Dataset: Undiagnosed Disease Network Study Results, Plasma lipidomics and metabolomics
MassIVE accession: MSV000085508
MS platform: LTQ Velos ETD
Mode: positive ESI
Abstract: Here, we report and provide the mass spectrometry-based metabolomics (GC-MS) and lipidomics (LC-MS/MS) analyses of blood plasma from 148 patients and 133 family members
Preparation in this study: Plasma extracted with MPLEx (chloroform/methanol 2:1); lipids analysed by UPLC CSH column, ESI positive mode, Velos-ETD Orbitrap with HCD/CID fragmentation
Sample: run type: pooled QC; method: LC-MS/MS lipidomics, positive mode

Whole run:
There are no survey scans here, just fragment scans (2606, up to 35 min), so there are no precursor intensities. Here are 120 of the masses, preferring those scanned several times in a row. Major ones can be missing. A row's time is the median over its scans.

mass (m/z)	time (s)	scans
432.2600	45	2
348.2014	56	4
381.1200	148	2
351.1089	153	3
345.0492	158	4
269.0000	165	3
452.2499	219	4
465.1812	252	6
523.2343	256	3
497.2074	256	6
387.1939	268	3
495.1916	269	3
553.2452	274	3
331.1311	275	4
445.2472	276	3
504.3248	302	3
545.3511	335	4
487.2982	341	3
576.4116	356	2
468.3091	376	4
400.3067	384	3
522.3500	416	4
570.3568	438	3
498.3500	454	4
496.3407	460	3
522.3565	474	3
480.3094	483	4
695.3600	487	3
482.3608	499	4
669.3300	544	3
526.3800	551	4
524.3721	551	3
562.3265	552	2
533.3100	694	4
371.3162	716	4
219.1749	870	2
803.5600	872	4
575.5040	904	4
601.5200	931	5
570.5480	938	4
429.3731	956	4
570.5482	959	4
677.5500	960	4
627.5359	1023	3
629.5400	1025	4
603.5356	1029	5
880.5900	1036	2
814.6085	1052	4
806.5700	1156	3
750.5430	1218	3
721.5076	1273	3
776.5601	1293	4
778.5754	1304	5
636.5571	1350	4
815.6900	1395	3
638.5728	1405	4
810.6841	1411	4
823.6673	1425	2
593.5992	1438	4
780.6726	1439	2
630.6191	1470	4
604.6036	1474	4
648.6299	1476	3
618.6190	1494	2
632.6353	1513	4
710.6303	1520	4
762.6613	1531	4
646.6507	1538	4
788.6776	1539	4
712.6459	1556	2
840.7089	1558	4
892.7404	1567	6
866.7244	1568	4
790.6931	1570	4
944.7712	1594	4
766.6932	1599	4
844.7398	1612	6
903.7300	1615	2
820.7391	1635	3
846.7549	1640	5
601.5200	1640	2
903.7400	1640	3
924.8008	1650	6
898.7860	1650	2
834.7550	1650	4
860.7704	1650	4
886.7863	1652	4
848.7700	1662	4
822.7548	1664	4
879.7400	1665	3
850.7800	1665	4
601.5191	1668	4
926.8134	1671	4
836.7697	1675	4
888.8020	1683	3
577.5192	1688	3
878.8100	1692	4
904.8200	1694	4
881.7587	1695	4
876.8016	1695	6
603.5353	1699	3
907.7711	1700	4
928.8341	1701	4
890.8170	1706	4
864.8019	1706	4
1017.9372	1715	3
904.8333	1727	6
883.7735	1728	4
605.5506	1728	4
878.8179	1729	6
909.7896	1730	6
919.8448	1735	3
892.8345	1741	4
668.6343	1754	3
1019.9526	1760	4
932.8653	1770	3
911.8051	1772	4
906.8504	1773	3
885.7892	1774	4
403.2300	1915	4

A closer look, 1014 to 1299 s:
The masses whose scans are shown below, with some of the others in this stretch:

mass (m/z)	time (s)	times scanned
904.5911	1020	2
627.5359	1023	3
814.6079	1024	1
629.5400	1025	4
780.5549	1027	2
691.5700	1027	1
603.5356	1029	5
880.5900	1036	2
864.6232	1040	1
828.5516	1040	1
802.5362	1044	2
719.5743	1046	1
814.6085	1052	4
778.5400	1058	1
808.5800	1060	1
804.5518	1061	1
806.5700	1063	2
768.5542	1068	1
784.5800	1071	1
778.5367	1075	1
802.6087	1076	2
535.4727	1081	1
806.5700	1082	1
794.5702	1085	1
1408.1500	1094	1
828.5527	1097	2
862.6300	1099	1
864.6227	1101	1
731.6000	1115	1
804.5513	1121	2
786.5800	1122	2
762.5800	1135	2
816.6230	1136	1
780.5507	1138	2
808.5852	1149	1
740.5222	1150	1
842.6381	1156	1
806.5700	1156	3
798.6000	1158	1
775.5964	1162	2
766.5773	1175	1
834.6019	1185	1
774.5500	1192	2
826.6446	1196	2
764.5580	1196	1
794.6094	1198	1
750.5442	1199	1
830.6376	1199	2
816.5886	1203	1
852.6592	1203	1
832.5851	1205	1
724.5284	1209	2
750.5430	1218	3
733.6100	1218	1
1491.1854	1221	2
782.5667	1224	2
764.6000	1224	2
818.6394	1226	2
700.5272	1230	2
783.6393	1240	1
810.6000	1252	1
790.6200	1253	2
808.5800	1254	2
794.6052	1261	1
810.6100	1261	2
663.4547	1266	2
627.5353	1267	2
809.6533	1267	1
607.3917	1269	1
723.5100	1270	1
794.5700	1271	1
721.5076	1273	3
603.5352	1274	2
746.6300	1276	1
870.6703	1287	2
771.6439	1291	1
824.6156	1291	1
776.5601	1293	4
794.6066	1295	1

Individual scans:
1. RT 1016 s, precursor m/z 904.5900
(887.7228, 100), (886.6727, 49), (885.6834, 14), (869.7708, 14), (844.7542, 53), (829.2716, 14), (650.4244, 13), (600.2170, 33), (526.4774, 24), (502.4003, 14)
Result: Tentative composition C47H87NO13P+.

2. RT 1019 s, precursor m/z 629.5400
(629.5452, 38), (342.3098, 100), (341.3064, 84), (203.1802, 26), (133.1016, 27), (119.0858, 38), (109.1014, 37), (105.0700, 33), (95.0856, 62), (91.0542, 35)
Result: By mass alone: 133.1016 C10H13+, 119.0858 C9H11+, 109.1014 C8H13+, 105.0700 C8H9+, 95.0856 C7H11+, 91.0542 C7H7+. Possible markers: 91.0542 (benzyl or tropylium). Formula: undetermined. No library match.

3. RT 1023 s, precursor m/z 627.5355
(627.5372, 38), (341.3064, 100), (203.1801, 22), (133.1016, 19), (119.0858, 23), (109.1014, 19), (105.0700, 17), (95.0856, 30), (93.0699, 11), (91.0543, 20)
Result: Tentative composition C41H71O4+.
Annotated peaks:
  627.5372 = precursor
  341.3064 = C21H41O3+
  203.1801 = C15H23+
  133.1016 = C10H13+
  119.0858 = C9H11+
  109.1014 = C8H13+
  105.0700 = C8H9+
  95.0856 = C7H11+
  93.0699 = C7H9+
  91.0543 = C7H7+

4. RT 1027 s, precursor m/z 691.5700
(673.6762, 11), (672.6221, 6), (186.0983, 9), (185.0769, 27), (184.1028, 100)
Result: Likely inorganic or metal-containing ion. This scan alone may not settle the call. (p = 0.62)

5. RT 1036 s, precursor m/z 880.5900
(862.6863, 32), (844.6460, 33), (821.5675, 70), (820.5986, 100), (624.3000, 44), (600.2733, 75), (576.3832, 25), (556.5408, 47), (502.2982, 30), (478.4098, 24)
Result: Tentative composition C45H87NO13P+. This scan alone may not settle the call.

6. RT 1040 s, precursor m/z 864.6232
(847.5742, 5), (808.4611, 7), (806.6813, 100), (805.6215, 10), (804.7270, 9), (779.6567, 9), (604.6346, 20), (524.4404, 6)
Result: Tentative composition C46H90NO11S+. This scan alone may not settle the call. Much of the strong signal is not assigned to this ion.

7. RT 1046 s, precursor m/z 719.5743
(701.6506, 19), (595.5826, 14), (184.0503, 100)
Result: Tentatively the lipid SM 34:1;O3 (C39H79N2O7P, [M+H]+). This scan alone may not settle the call. (p = 0.69)

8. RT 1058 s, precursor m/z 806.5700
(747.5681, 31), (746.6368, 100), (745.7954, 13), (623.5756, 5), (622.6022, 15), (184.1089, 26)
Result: Tentative composition C46H81NO8P+. This scan alone may not settle the call. Much of the strong signal is not assigned to this ion.

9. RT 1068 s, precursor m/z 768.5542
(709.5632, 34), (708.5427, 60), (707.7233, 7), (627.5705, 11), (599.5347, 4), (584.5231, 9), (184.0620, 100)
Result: Tentative composition C43H79NO8P+. This scan alone may not settle the call.

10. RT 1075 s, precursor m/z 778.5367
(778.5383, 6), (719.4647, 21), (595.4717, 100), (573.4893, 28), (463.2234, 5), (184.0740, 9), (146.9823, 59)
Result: Tentative composition C42H78NNaO8P+. (p = 0.51).
Annotated peaks:
  778.5383 = precursor
  719.4647 = C39H69NaO8P+
  463.2234 = C23H37NaO6P+
  146.9823 = C2H5NaO4P+

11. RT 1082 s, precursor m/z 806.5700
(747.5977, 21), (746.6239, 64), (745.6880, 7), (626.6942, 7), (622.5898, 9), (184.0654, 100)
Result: Tentative composition C46H81NO8P+. This scan alone may not settle the call. (p = 0.89)

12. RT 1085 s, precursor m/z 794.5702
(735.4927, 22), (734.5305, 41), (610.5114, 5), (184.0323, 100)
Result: C45H81NO8P+; most likely C45H80NO8P as [M+H]+. No structure assigned. This scan alone may not settle the call. (p = 0.83)

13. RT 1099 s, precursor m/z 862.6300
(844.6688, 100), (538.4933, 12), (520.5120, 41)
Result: Tentative composition C46H88NO13+. This scan alone may not settle the call. Much of the strong signal is not assigned to this ion.

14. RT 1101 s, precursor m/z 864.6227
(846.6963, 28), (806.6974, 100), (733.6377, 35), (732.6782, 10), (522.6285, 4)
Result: Tentative composition C46H88NO13+. What was isolated is the M+2 isotope of that ion.

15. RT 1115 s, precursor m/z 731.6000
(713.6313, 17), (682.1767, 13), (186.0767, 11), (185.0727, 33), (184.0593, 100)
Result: Tentative composition C41H82N2O6P+. What was isolated is the M+2 isotope of that ion.

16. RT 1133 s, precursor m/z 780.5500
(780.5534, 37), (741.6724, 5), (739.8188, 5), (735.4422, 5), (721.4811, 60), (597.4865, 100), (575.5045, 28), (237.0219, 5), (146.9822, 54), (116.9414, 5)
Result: C42H80NNaO8P+; most likely C42H80NO8P as [M+Na]+. No structure assigned. (p = 0.80).
Annotated peaks:
  780.5534 = precursor
  721.4811 = C39H71NaO8P+
  146.9822 = C2H5NaO4P+

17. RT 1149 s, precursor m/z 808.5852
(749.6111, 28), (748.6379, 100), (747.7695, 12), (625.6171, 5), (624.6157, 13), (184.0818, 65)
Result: Tentative composition C46H83NO8P+. This scan alone may not settle the call. Much of the strong signal is not assigned to this ion.

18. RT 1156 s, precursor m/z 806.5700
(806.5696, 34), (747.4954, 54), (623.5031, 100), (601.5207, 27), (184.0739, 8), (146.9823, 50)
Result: Probably PC 36:3, C44H82NO8P, as [M+Na]+. (p = 0.84).
Annotated peaks:
  806.5696 = precursor
  747.4954 = C41H73NaO8P+
  146.9823 = C2H5NaO4P+

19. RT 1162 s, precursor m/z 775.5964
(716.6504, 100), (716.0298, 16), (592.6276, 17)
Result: Tentative composition C42H84N2O8P+. This scan alone may not settle the call. Much of the strong signal is not assigned to this ion.

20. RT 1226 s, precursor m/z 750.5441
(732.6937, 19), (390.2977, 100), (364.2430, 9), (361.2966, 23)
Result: Tentative composition C43H77NO7P+.

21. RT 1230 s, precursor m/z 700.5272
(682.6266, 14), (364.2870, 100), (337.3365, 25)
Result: Composition C39H75NO7P+; not identified further. This scan alone may not settle the call. (p = 0.97).
Annotated peaks:
  364.2870 = C22H38NO3+

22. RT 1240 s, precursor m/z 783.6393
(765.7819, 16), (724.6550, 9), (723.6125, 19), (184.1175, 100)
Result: Tentative composition C45H88N2O6P+. Much of the strong signal is not assigned to this ion.

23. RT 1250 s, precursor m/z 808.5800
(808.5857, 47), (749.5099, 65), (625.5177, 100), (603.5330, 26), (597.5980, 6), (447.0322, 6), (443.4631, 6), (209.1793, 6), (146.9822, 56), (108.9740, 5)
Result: Tentative composition C44H84NNaO8P+. (p = 0.64).
Annotated peaks:
  808.5857 = precursor
  749.5099 = C41H75NaO8P+
  603.5330 = C37H72NaO4+
  443.4631 = C32H59+
  146.9822 = C2H5NaO4P+

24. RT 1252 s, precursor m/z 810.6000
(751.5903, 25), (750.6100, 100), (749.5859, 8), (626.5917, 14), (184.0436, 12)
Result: Tentative composition C46H85NO8P+.

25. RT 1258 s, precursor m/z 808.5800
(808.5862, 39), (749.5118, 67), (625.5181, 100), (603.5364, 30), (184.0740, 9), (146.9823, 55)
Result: Tentative composition C44H84NNaO8P+. (p = 0.64).
Annotated peaks:
  808.5862 = precursor
  749.5118 = C41H75NaO8P+
  146.9823 = C2H5NaO4P+

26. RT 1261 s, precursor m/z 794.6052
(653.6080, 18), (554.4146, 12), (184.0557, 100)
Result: Tentative composition C46H85NO7P+. This scan alone may not settle the call. Much of the strong signal is not assigned to this ion.

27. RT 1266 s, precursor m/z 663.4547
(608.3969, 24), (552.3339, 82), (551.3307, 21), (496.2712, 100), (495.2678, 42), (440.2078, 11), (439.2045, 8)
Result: [M+H]+ of C42H63O4P, probably Tris(2,4-di-tert-butylphenyl)phosphate, CC(C)(C)c1ccc(OP(=O)(Oc2ccc(C(C)(C)C)cc2C(C)(C)C)Oc2ccc(C(C)(C)C)cc2C(C)(C)C)c(C(C)(C)C)c1.

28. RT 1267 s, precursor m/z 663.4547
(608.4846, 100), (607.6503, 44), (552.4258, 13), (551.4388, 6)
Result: Composition C42H64O4P+; not identified further. This scan alone may not settle the call.

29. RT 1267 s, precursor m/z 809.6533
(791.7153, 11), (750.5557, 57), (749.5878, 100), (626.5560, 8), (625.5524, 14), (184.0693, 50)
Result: Tentatively the lipid SM 42:4;O2 (C47H89N2O6P, [M+H]+).

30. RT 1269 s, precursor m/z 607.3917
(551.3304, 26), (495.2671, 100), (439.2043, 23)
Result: C38H56O4P+; most likely C38H55O4P as [M+H]+. No structure assigned. (p = 0.88). Likely class: Organic phosphoric acids and derivatives.
Annotated peaks:
  551.3304 = C34H48O4P+
  495.2671 = C30H40O4P+
  439.2043 = C26H32O4P+
Ranked candidates for C38H55O4P [M+H]+:
  CC(C)(C)c1ccc(OP(=O)(Oc2ccc(C(C)(C)C)cc2C(C)(C)C)Oc2ccc(C(C)(C)C)cc2C(C)(C)C)cc1 (in silico) 0.16
  (2-tert-butylphenyl) bis(2,4-ditert-butylphenyl) phosphate, CC(C)(C)c1ccc(OP(=O)(Oc2ccccc2C(C)(C)C)Oc2ccc(C(C)(C)C)cc2C(C)(C)C)c(C(C)(C)C)c1 0.04
  none of these 0.80

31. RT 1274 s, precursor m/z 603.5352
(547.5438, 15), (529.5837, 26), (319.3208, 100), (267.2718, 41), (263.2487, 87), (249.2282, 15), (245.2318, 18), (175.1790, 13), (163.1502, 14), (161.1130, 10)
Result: Tentative composition C39H71O4+.

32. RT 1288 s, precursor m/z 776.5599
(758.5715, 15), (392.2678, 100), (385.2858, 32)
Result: Tentative composition C45H79NO7P+. This scan alone may not settle the call. (p = 0.78).
Annotated peaks:
  385.2858 = C22H42O3P+

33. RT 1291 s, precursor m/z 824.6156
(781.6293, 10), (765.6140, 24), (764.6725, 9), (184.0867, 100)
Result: Tentative composition C47H87NO8P+. This scan alone may not settle the call. (p = 0.72)

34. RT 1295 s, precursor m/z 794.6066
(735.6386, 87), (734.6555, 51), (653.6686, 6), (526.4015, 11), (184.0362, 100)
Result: Tentative composition C46H85NO7P+. This scan alone may not settle the call.

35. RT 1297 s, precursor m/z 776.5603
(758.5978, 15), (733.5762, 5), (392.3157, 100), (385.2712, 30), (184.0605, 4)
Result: Tentative composition C45H79NO7P+. (p = 0.82). Likely class: Glycerophospholipids.
Annotated peaks:
  392.3157 = C24H42NO3+
  385.2712 = C18H42O6P+
  184.0605 = C8H10NO4+

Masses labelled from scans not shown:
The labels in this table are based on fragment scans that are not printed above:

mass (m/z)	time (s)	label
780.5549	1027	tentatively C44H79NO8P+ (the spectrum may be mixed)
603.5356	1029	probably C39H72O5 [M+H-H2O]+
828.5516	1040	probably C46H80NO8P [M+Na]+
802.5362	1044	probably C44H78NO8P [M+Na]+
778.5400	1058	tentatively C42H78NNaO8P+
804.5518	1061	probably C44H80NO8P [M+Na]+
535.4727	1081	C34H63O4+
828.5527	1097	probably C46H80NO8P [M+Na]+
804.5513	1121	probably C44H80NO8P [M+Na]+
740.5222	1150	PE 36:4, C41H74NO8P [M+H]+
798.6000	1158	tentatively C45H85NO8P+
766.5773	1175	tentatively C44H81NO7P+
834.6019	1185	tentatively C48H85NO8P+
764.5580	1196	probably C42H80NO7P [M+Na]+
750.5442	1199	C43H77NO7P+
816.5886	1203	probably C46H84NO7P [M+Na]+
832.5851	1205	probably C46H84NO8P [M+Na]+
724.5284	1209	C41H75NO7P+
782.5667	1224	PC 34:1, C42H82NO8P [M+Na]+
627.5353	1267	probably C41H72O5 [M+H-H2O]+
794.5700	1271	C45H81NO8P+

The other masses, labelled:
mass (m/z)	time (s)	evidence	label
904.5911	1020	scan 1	tentatively C47H87NO13P+
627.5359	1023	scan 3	tentatively C41H71O4+
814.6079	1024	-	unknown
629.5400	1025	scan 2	unknown
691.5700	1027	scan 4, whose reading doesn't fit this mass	unknown
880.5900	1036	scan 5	tentatively C45H87NO13P+
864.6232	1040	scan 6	tentatively C46H90NO11S+ (the spectrum may be mixed)
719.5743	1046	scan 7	tentatively SM 34:1;O3, C39H79N2O7P [M+H]+
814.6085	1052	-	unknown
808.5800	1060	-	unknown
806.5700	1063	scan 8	tentatively C46H81NO8P+ (the spectrum may be mixed)
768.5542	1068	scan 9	tentatively C43H79NO8P+
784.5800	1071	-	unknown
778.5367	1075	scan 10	tentatively C42H78NNaO8P+
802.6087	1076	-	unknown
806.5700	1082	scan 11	tentatively C46H81NO8P+
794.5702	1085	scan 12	probably C45H80NO8P [M+H]+
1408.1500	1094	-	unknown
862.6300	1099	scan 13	tentatively C46H88NO13+ (the spectrum may be mixed)
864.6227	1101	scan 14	perhaps an isotope peak of C46H88NO13+
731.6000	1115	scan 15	perhaps an isotope peak of C41H82N2O6P+
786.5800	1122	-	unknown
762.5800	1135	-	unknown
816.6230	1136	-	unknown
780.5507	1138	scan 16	probably C42H80NO8P [M+Na]+
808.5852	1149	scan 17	tentatively C46H83NO8P+ (the spectrum may be mixed)
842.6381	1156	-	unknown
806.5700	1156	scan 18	likely PC 36:3, C44H82NO8P [M+Na]+
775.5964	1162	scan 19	tentatively C42H84N2O8P+ (the spectrum may be mixed)
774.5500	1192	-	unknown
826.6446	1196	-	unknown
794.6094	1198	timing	probably [M+H]+ of the molecule that gives 816.5886 (C46H84NO7P)
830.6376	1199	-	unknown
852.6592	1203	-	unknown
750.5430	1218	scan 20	tentatively C43H77NO7P+
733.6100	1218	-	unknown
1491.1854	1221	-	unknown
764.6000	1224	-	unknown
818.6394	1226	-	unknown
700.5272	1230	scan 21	probably C39H75NO7P+
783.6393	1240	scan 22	tentatively C45H88N2O6P+ (the spectrum may be mixed)
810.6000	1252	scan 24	tentatively C46H85NO8P+
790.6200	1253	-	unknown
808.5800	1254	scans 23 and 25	tentatively C44H84NNaO8P+
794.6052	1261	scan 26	tentatively C46H85NO7P+ (the spectrum may be mixed)
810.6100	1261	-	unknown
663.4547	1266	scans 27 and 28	likely Tris(2,4-di-tert-butylphenyl)phosphate, C42H63O4P [M+H]+, usually a lab contaminant
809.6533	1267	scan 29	tentatively SM 42:4;O2, C47H89N2O6P [M+H]+
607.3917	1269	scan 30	probably C38H55O4P [M+H]+
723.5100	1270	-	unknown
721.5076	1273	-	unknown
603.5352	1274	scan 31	tentatively C39H71O4+
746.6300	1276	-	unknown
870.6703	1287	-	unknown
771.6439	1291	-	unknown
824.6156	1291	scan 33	tentatively C47H87NO8P+
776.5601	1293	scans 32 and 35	tentatively C45H79NO7P+
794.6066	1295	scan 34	tentatively C46H85NO7P+

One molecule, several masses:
- At 1203 s, 2 masses probably come from one molecule, C46H84NO7P: 816.5886 [M+Na]+ and 794.6094 [M+H]+.